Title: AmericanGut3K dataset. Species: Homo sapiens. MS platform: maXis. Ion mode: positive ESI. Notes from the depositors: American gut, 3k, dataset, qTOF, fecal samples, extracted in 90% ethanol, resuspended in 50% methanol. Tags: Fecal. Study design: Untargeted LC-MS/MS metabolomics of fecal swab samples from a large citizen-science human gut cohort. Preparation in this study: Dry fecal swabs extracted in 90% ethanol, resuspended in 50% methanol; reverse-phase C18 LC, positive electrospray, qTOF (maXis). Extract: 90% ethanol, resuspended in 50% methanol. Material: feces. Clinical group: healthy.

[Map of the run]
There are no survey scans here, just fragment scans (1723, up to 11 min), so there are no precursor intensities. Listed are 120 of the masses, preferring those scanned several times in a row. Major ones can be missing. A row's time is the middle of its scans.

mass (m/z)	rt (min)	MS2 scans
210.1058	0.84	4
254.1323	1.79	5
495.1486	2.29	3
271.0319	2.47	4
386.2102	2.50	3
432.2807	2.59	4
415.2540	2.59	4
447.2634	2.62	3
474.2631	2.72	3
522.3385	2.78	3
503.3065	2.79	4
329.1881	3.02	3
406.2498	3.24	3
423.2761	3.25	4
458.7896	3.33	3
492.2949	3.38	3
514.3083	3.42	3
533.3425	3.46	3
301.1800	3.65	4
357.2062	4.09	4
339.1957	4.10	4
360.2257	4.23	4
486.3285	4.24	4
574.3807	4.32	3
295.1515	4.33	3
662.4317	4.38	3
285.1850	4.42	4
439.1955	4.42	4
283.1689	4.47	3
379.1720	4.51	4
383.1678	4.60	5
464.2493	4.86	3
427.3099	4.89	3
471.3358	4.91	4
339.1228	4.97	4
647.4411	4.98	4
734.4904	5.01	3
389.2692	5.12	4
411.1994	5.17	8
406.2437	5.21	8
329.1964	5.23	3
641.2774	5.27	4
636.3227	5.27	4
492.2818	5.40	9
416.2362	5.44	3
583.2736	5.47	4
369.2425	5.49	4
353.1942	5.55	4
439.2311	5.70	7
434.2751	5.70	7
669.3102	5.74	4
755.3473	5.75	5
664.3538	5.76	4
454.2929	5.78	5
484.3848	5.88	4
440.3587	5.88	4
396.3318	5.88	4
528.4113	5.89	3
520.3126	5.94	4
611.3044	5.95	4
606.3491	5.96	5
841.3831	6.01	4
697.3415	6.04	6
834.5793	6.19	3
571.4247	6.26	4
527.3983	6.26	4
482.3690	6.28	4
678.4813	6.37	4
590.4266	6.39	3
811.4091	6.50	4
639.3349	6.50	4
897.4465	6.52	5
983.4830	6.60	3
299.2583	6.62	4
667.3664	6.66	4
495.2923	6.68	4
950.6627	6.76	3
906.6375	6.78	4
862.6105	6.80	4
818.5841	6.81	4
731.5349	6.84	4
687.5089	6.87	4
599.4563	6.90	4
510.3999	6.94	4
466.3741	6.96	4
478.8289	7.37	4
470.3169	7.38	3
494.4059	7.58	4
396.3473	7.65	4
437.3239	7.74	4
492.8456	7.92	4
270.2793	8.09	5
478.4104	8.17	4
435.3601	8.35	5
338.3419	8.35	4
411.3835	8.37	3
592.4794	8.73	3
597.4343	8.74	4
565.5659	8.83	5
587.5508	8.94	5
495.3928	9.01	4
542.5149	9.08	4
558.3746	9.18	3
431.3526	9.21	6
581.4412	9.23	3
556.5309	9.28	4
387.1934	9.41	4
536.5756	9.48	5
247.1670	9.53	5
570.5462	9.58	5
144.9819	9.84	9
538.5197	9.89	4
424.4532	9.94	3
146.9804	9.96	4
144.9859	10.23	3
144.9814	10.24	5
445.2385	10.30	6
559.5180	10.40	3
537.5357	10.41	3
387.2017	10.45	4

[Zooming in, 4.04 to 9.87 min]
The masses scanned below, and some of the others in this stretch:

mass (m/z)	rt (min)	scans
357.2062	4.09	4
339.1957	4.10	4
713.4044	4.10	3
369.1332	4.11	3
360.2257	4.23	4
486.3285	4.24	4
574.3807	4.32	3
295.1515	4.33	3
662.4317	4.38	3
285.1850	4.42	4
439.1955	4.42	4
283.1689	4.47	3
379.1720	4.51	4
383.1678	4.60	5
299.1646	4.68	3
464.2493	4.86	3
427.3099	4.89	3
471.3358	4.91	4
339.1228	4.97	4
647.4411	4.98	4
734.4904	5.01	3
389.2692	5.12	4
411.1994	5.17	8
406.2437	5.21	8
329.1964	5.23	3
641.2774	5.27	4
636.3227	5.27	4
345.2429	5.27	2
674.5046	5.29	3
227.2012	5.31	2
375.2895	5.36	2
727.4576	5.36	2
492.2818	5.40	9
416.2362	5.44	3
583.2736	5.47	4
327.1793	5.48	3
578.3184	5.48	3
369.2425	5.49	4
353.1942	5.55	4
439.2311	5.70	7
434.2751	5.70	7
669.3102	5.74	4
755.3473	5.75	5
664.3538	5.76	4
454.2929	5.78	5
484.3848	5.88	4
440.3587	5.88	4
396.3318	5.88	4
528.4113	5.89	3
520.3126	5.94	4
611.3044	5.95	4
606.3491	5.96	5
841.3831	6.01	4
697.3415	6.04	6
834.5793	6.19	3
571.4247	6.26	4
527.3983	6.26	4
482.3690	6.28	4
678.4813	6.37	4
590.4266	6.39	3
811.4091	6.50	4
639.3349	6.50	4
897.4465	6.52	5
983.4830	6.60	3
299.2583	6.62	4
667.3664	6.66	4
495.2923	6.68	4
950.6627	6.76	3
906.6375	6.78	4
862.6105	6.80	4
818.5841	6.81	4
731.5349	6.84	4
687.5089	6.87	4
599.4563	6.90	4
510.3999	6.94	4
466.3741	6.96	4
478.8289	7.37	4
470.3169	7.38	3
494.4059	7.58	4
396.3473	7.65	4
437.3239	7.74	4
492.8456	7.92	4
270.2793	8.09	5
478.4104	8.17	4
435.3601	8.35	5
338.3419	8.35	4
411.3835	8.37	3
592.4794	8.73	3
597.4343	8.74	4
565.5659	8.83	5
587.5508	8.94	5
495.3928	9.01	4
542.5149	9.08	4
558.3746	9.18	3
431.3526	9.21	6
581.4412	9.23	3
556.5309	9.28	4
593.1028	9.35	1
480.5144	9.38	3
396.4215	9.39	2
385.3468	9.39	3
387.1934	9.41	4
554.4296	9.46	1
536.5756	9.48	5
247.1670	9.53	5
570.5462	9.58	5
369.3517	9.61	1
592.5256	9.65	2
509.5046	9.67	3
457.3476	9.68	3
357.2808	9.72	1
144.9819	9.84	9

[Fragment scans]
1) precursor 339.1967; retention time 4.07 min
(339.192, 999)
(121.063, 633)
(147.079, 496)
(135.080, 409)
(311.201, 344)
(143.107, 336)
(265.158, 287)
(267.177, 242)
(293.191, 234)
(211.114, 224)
Losses from the precursor: CO to 311.201, CH2O2 to 293.191. Small ions: 143.107 C8H15O2+.

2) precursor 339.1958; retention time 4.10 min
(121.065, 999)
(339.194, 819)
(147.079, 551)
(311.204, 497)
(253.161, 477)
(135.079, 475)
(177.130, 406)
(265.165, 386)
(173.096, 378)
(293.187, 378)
Ion formula C22H27O3+; adduct and structure open. This scan alone may not settle the call.

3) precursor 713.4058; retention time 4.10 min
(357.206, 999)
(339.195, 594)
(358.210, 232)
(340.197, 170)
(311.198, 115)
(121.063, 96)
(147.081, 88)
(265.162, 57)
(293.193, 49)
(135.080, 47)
Ion formula probably C44H57O8+. Another ion of the same compound would help confirm this. (p = 0.85).
Assigned peaks:
357.206 = C22H29O4+
339.195 = C22H27O3+
147.081 = C10H11O+
135.080 = C9H11O+

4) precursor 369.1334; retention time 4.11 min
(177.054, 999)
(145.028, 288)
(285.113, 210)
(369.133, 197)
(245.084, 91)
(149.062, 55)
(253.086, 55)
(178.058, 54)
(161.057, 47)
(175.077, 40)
[M+H]+ of C21H20O6, probably curcumin, COc1cc(C=CC(=O)CC(=O)C=Cc2ccc(O)c(OC)c2)ccc1O. (p = 0.83).
Chance of each structure for C21H20O6 [M+H]+:
0.83 curcumin, COc1cc(C=CC(=O)CC(=O)C=Cc2ccc(O)c(OC)c2)ccc1O
0.17 none of these
Assigned peaks:
369.133 = C21H21O6+ precursor
285.113 = C17H17O4+ (loss of C4H4O2)
253.086 = C16H13O3+
177.054 = C10H9O3+ feruloyl acylium
145.028 = C9H5O2+

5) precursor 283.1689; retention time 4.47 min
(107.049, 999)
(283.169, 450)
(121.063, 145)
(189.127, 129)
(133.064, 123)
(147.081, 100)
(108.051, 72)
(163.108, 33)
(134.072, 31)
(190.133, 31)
Ion formula C19H23O2+; adduct and structure open. (p = 1.00).
Chance of each structure for C19H24O3 [M+H-H2O]+:
0.10 Centrolobol, Oc1ccc(CCCCC(O)CCc2ccc(O)cc2)cc1
0.90 none of these
Assigned peaks:
283.169 = C19H23O2+ precursor
189.127 = C13H17O+ (loss of C6H6O)
147.081 = C10H11O+
133.064 = C9H9O+
107.049 = C7H7O+

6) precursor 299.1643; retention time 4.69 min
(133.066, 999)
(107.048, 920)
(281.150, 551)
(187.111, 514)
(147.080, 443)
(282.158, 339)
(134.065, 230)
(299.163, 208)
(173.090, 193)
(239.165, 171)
Ion formula C19H23O3+; adduct and structure open. (p = 1.00).
Assigned peaks:
299.163 = C19H23O3+ precursor
187.111 = C13H15O+
147.080 = C10H11O+
133.066 = C9H9O+
107.048 = C7H7O+

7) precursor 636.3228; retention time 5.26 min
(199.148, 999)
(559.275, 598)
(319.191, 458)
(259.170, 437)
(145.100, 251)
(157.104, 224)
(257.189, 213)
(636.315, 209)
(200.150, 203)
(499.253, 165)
Not annotated.

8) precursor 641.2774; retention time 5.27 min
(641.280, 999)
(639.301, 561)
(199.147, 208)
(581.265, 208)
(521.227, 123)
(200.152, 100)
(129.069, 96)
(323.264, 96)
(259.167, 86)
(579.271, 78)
Unknown.

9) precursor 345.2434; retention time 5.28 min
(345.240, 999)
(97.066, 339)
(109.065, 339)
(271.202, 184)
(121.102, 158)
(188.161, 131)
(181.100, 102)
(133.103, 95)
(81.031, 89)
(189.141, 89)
[M+H]+ of C22H32O3; a weak lead is Testosterone propionate, CCC(=O)OC1CCC2C3CCC4=CC(=O)CCC4(C)C3CCC12C or something close to it.

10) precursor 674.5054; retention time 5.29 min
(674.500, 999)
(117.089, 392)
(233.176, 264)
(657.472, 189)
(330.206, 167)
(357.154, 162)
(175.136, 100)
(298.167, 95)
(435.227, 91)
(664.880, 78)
Ion formula C33H72NO12+; adduct and structure open. This scan alone may not settle the call.

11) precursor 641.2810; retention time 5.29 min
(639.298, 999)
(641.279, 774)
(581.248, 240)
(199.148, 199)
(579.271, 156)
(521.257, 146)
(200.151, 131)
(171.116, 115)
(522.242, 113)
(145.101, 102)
Small ions: 145.101 C11H13+.

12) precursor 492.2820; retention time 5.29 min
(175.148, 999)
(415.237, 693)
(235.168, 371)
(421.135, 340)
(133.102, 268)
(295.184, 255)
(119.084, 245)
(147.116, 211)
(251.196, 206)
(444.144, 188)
Ion formula probably C30H36F2N3O+. (p = 0.58).
Assigned peaks:
295.184 = C21H24F+
235.168 = C13H21N3O+•
175.148 = C13H19+
147.116 = C11H15+

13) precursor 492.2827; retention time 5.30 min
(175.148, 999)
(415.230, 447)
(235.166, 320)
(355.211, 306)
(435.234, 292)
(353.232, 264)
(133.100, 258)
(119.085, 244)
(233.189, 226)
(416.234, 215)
Likely formula C23H38O10 ([M+NH4]+, ion C23H42NO10+). This scan alone may not settle the call. (p = 0.85).
Assigned peaks:
355.211 = C19H31O6+
353.232 = C20H33O5+
233.189 = C16H25O+
175.148 = C13H19+
119.085 = C9H11+

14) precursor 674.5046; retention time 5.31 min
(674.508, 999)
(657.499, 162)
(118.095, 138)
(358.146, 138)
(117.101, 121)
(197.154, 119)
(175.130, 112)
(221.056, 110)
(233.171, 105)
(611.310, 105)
Ion formula C33H72NO12+; adduct and structure open. This scan alone may not settle the call.

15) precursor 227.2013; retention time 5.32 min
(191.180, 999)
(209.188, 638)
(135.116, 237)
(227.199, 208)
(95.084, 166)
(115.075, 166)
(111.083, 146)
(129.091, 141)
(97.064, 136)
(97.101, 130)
Likely formula C14H26O2 ([M+H]+, ion C14H27O2+). This scan alone may not settle the call. (p = 0.83).
Chance of each structure for C14H26O2 [M+H]+:
0.17 delta-Tetradecalactone, CCCCCCCCCC1CCCC(=O)O1
0.83 none of these
Assigned peaks:
227.199 = C14H27O2+ precursor
191.180 = C14H23+ (loss of 2 H2O)
129.091 = C7H13O2+ (loss of C7H14)
115.075 = C6H11O2+
97.101 = C7H13+
97.064 = C6H9O+

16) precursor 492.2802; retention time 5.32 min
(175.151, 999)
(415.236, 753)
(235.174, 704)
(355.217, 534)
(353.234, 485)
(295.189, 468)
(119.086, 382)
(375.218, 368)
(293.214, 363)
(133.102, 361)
Ion formula probably C23H42NO10+. This scan alone may not settle the call.

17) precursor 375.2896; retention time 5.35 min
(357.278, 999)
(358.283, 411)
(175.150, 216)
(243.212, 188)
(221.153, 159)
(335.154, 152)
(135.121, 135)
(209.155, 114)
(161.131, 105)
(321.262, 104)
Ion formula C24H39O3+; adduct and structure open. This scan alone may not settle the call. (p = 0.98).
Assigned peaks:
357.278 = C24H37O2+ (loss of H2O)
243.212 = C18H27+
221.153 = C14H21O2+

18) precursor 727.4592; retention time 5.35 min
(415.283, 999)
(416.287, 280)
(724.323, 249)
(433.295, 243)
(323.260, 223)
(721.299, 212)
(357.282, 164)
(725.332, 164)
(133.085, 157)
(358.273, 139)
Not annotated.

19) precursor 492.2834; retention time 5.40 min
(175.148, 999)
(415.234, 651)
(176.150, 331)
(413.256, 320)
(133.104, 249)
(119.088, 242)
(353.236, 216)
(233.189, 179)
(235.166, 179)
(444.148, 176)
Ion formula probably C23H42NO10+. This scan alone may not settle the call. (p = 0.70).
Assigned peaks:
415.234 = C21H35O8+ (loss of C2H7NO2)
413.256 = C22H37O7+ (loss of CH5NO3)
233.189 = C16H25O+
175.148 = C13H19+

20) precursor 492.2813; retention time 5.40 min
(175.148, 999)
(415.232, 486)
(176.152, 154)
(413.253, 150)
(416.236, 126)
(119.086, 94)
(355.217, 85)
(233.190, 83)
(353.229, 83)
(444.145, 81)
Likely formula C23H38O10 ([M+NH4]+, ion C23H42NO10+). (p = 0.85). Likely class: Carboxylic acids and derivatives.
Chance of each structure for C23H38O10 [M+NH4]+:
0.09 (4,6,7,9-tetraacetyloxy-5-propyldecan-2-yl) acetate, CCCC(C(CC(C)OC(C)=O)OC(C)=O)C(OC(C)=O)C(CC(C)OC(C)=O)OC(C)=O
0.05 CCCC(CC(CC(CC(CC(C)OC(C)=O)OC(C)=O)OC(C)=O)OC(C)=O)OC(C)=O (in silico)
0.86 none of these
Assigned peaks:
415.232 = C21H35O8+ (loss of C2H7NO2)
413.253 = C22H37O7+ (loss of CH5NO3)
233.190 = C16H25O+
175.148 = C13H19+
119.086 = C9H11+

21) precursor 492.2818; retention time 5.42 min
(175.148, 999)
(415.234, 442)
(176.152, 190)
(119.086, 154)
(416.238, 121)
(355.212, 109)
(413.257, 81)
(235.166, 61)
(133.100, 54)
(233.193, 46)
Likely formula C23H38O10 ([M+NH4]+, ion C23H42NO10+). (p = 0.86). Likely class: Carboxylic acids and derivatives.
Chance of each structure for C23H38O10 [M+NH4]+:
0.09 (4,6,7,9-tetraacetyloxy-5-propyldecan-2-yl) acetate, CCCC(C(CC(C)OC(C)=O)OC(C)=O)C(OC(C)=O)C(CC(C)OC(C)=O)OC(C)=O
0.05 CCCC(CC(CC(CC(CC(C)OC(C)=O)OC(C)=O)OC(C)=O)OC(C)=O)OC(C)=O (in silico)
0.86 none of these
Assigned peaks:
415.234 = C21H35O8+ (loss of C2H7NO2)
355.212 = C19H31O6+
175.148 = C13H19+
119.086 = C9H11+

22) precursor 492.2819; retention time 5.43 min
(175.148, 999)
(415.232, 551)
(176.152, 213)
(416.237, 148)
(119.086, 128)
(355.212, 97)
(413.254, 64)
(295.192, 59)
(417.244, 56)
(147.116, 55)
Likely formula C23H38O10 ([M+NH4]+, ion C23H42NO10+). (p = 0.87). Likely class: Carboxylic acids and derivatives.
Chance of each structure for C23H38O10 [M+NH4]+:
0.09 (4,6,7,9-tetraacetyloxy-5-propyldecan-2-yl) acetate, CCCC(C(CC(C)OC(C)=O)OC(C)=O)C(OC(C)=O)C(CC(C)OC(C)=O)OC(C)=O
0.05 CCCC(CC(CC(CC(CC(C)OC(C)=O)OC(C)=O)OC(C)=O)OC(C)=O)OC(C)=O (in silico)
0.86 none of these
Assigned peaks:
415.232 = C21H35O8+ (loss of C2H7NO2)
413.254 = C22H37O7+ (loss of CH5NO3)
355.212 = C19H31O6+
295.192 = C17H27O4+
175.148 = C13H19+
147.116 = C11H15+
119.086 = C9H11+

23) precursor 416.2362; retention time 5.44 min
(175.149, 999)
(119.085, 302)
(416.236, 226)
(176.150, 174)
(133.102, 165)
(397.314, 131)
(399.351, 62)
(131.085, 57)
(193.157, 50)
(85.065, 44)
Ion formula probably C23H34N3O2S+. (p = 0.60).
Assigned peaks:
416.236 = C23H34N3O2S+ precursor
175.149 = C13H19+
131.085 = C10H11+
119.085 = C9H11+
85.065 = C5H9O+

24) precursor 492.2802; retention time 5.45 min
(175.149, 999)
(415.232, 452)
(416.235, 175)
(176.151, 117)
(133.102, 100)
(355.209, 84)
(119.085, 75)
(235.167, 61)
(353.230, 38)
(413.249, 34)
Likely formula C23H38O10 ([M+NH4]+, ion C23H42NO10+). (p = 0.86). Likely class: Carboxylic acids and derivatives.
Chance of each structure for C23H38O10 [M+NH4]+:
0.09 (4,6,7,9-tetraacetyloxy-5-propyldecan-2-yl) acetate, CCCC(C(CC(C)OC(C)=O)OC(C)=O)C(OC(C)=O)C(CC(C)OC(C)=O)OC(C)=O
0.05 CCCC(CC(CC(CC(CC(C)OC(C)=O)OC(C)=O)OC(C)=O)OC(C)=O)OC(C)=O (in silico)
0.86 none of these
Assigned peaks:
415.232 = C21H35O8+ (loss of C2H7NO2)
175.149 = C13H19+
119.085 = C9H11+

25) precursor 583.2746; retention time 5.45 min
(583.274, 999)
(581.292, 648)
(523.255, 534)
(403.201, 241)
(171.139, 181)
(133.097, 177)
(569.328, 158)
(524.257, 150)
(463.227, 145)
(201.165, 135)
Ion formula probably C27H44NaO12+. This scan alone may not settle the call.

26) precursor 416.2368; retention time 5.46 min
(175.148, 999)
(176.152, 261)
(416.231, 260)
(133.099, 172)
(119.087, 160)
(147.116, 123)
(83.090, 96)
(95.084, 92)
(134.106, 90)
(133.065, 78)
Likely formula C23H33N3O2S ([M+H]+, ion C23H34N3O2S+). This scan alone may not settle the call. (p = 0.76).
Chance of each structure for C23H33N3O2S [M+H]+:
0.11 Cc1cc(C(C)(C)C)cc(C)c1CN1CCN(c2ccc(S(N)(=O)=O)cc2)CC1
0.89 none of these
Assigned peaks:
175.148 = C13H19+
147.116 = C11H15+
133.065 = C9H9O+

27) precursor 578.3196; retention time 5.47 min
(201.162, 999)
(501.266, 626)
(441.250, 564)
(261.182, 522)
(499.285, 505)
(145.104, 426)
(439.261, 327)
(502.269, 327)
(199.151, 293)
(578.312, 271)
Ion formula probably C27H48NO12+. This scan alone may not settle the call.

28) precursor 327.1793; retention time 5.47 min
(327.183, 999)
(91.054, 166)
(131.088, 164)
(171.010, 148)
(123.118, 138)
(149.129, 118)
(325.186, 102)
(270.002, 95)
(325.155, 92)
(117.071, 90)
Small ions: 117.071 C9H9+, 91.054 C7H7+. Possible markers: 91.054 (benzyl or tropylium).

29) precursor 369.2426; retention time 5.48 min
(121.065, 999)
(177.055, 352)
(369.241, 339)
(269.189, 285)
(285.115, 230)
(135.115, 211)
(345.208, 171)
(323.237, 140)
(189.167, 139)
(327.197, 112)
Ion formula probably C24H33O3+. (p = 0.65).
Assigned peaks:
369.241 = C24H33O3+ precursor
327.197 = C21H27O3+ (loss of C3H6)
323.237 = C23H31O+ (loss of CH2O2)
269.189 = C19H25O+
177.055 = C10H9O3+
121.065 = C8H9O+

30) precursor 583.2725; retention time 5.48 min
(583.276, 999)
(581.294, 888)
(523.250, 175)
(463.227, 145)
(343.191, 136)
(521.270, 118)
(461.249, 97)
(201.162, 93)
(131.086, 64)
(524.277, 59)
Ion formula probably C27H44NaO12+. This scan alone may not settle the call.

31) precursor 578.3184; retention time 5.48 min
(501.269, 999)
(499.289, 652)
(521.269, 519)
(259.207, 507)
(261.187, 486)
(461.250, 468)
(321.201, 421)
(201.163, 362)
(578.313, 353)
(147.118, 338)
Ion formula probably C27H48NO12+. This scan alone may not settle the call.

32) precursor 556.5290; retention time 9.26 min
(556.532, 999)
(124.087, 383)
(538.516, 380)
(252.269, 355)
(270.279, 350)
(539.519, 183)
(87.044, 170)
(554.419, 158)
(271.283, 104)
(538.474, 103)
Ion formula C34H70NO4+; adduct and structure open.

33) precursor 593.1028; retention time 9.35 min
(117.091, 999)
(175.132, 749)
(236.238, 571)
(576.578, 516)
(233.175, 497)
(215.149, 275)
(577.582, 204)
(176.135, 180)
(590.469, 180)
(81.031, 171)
Unassigned.

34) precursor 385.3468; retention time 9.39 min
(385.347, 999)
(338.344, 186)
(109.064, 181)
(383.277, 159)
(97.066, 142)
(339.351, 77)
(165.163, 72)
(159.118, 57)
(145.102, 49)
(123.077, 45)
Ion formula probably C27H45O+.

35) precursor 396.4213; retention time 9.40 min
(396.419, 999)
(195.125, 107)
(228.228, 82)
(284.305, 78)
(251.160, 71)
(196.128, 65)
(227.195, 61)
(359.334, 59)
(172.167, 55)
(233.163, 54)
Ion formula probably C26H54NO+. This scan alone may not settle the call.

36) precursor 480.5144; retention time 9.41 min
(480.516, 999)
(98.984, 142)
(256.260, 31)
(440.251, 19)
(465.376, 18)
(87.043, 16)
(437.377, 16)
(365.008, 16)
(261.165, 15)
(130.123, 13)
Ion formula probably C32H66NO+. This scan alone may not settle the call.

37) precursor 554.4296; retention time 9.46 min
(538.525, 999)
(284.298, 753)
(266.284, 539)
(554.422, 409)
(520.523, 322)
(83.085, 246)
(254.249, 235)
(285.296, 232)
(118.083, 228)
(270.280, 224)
Small ions: 83.085 C6H11+.

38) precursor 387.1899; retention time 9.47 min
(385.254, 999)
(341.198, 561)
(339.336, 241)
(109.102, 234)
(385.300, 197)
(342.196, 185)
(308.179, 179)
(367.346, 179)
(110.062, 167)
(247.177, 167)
Ion formula probably C21H27N2O5+. This scan alone may not settle the call.

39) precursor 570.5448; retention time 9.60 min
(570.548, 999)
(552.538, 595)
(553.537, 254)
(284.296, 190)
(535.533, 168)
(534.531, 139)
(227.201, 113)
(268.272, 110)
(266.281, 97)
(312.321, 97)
Tentatively the lipid Cer 35:0;O3 (C35H71NO4, [M+H]+).

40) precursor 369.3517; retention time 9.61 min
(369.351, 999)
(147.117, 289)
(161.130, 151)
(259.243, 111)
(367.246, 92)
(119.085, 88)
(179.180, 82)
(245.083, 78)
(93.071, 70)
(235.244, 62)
Ion formula probably C27H45+. May be an in-source fragment.

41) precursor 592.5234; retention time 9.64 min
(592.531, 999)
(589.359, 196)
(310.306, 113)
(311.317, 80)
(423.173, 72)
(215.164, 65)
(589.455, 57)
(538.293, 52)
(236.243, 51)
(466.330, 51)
Elutes with scan 39, and the two masses fit one molecule, C35H71NO4, as [M+H]+ there and [M+Na]+ here. The ion is then C35H71NNaO4+.

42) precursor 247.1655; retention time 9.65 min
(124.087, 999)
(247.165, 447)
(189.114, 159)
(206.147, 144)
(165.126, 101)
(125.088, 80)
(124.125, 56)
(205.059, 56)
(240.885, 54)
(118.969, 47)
Ion formula probably C12H19N6+. This scan alone may not settle the call. (p = 0.90).
Assigned peaks:
247.165 = C12H19N6+ precursor
189.114 = C10H13N4+ (loss of C2H6N2)
165.126 = C9H15N3+•
124.087 = C6H10N3+

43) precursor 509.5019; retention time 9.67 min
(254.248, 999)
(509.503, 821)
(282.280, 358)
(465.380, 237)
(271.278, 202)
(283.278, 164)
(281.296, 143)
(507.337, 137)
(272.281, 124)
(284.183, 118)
Ion formula probably C32H65N2O2+. This scan alone may not settle the call. (p = 0.76).
Chance of each structure for C32H64N2O2 [M+H]+:
0.09 N-[2-(tetradecanoylamino)ethyl]hexadecanamide, CCCCCCCCCCCCCCCC(=O)NCCNC(=O)CCCCCCCCCCCCC
0.03 N-[4-(tetradecanoylamino)butyl]tetradecanamide, CCCCCCCCCCCCCC(=O)NCCCCNC(=O)CCCCCCCCCCCCC
0.88 none of these
Assigned peaks:
509.503 = C32H65N2O2+ precursor
282.280 = C18H36NO+
281.296 = C18H37N2+
254.248 = C16H32NO+

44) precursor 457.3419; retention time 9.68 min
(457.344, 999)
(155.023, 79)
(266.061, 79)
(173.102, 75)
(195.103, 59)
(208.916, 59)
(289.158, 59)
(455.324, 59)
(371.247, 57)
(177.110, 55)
Ion formula probably C28H45N2O3+. This scan alone may not settle the call.

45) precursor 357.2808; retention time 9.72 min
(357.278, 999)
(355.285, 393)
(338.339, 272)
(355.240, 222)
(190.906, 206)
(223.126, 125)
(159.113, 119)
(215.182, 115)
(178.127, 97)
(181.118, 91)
Ion formula C24H37O2+; adduct and structure open. This scan alone may not settle the call. Some main peaks are unassigned, so the spectrum may be mixed.

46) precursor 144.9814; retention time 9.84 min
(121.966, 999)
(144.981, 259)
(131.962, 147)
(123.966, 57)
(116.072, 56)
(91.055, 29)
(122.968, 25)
Reads as inorganic or metal-containing ion. (p = 0.80)

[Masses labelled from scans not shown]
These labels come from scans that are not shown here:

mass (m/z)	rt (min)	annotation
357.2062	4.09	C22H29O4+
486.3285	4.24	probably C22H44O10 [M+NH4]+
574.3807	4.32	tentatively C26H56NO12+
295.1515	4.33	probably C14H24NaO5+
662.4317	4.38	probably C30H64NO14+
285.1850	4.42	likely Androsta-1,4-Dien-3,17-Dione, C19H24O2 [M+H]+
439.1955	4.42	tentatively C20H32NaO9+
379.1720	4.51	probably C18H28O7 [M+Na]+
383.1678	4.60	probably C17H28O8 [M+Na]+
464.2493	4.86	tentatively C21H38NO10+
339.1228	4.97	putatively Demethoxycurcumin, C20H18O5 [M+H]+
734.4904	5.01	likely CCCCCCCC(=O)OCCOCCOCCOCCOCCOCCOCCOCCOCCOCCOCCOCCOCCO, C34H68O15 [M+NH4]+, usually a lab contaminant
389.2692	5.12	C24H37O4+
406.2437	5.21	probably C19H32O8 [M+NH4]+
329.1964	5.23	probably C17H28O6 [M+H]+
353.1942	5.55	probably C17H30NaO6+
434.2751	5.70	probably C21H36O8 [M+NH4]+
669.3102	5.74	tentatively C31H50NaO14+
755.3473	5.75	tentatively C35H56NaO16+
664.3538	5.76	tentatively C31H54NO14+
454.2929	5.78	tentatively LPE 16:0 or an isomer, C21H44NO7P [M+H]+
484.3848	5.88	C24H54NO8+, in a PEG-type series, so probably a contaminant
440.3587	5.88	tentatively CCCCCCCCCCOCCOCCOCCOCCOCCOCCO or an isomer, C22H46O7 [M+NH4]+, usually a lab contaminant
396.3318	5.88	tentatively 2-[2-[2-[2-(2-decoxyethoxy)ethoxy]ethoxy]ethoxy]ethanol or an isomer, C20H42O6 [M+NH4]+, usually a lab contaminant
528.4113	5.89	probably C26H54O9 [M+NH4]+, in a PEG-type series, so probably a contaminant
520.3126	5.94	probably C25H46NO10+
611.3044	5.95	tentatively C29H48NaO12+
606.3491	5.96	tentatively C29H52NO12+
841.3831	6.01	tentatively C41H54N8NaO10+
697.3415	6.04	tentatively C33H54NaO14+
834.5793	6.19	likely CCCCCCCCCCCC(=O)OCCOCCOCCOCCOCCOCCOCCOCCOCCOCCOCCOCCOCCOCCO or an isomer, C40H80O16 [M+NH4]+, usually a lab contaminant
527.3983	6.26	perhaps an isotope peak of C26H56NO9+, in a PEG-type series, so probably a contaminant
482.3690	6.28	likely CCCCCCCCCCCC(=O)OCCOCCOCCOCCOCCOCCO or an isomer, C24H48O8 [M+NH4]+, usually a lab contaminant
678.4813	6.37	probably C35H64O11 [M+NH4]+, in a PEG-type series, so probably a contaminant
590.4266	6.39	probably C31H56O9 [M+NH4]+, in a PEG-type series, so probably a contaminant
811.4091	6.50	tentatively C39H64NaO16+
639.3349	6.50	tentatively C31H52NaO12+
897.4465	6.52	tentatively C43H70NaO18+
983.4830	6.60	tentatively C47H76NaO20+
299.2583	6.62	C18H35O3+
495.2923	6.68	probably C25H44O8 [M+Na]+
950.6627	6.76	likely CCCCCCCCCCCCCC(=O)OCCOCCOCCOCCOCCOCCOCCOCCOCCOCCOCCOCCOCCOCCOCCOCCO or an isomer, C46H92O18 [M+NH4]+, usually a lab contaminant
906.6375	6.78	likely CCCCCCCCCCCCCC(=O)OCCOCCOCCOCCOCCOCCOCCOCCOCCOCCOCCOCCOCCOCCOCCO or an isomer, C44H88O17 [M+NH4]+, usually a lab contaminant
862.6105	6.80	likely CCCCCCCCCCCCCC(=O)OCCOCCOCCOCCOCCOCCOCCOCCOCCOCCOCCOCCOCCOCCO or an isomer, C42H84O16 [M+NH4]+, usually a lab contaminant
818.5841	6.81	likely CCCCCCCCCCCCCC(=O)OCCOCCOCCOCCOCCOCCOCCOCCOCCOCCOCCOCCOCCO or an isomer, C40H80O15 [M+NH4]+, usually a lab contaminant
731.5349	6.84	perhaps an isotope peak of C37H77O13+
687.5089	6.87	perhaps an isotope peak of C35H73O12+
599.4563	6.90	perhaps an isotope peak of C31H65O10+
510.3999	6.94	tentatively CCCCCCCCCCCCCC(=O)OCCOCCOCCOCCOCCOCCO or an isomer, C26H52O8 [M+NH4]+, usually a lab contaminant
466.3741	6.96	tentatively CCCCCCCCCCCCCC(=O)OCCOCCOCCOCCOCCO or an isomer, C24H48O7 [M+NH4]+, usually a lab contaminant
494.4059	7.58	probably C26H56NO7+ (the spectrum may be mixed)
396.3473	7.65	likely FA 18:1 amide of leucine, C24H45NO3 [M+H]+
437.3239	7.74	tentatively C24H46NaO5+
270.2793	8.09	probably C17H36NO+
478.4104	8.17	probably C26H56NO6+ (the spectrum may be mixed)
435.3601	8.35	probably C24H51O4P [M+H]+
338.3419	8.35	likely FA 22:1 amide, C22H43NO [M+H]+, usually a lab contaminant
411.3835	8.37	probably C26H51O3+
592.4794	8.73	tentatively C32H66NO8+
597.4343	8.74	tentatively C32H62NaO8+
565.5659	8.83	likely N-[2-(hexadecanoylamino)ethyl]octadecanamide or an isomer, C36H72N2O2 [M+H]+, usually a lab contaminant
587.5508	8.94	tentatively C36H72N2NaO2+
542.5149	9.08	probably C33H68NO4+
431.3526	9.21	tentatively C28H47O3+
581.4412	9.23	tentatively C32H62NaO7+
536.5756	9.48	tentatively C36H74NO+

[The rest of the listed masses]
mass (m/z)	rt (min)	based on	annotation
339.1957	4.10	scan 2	probably C22H27O3+
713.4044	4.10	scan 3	tentatively C44H57O8+
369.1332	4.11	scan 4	likely curcumin, C21H20O6 [M+H]+
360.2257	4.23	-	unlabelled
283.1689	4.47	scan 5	C19H23O2+
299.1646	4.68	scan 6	C19H23O3+
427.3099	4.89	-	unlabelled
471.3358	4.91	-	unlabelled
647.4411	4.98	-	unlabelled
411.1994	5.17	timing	probably [M+Na]+ of the molecule that gives 406.2437 (C19H32O8)
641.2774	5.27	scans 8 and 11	unlabelled
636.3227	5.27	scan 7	unlabelled
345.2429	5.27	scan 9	tentatively Testosterone propionate or an isomer, C22H32O3 [M+H]+
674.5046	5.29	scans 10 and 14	probably C33H72NO12+
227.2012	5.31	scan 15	probably C14H26O2 [M+H]+
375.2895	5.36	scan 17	probably C24H39O3+
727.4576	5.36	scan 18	unlabelled
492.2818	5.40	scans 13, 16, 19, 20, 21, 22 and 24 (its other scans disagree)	probably C23H38O10 [M+NH4]+
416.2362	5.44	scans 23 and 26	probably C23H33N3O2S [M+H]+
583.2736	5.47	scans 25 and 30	tentatively C27H44NaO12+
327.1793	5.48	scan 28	unlabelled
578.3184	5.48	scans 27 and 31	tentatively C27H48NO12+
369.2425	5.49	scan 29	tentatively C24H33O3+
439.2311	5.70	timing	probably [M+Na]+ of the molecule that gives 434.2751 (C21H36O8)
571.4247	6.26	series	probably an ethoxylated polymer, one of a series with steps of C2H4O
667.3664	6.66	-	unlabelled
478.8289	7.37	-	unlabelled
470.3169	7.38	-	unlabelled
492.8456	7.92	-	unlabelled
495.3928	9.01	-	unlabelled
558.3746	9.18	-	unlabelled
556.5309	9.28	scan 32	probably C34H70NO4+
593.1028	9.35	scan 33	unlabelled
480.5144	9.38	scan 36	tentatively C32H66NO+
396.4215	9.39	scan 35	tentatively C26H54NO+
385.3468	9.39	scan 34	tentatively C27H45O+
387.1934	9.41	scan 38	tentatively C21H27N2O5+
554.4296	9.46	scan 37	unlabelled
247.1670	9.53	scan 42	tentatively C12H19N6+
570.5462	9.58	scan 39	tentatively Cer 35:0;O3, C35H71NO4 [M+H]+
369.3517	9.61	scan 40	tentatively C27H45+
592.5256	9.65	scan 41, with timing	probably [M+Na]+ of the molecule that gives 570.5462 (tentatively Cer 35:0;O3)
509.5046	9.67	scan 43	tentatively C32H65N2O2+
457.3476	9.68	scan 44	tentatively C28H45N2O3+
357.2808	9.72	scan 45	probably C24H37O2+ (the spectrum may be mixed)
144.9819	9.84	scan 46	probably an inorganic or metal-containing ion

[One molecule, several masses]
- At 5.21 min, 2 masses probably come from one molecule, C19H32O8: 406.2437 [M+NH4]+ and 411.1994 [M+Na]+.
- At 5.70 min, 2 masses probably come from one molecule, C21H36O8: 434.2751 [M+NH4]+ and 439.2311 [M+Na]+.
- At 9.58 min, 2 masses probably come from one molecule, tentatively Cer 35:0;O3 (C35H71NO4): 570.5462 [M+H]+ and 592.5256 [M+Na]+.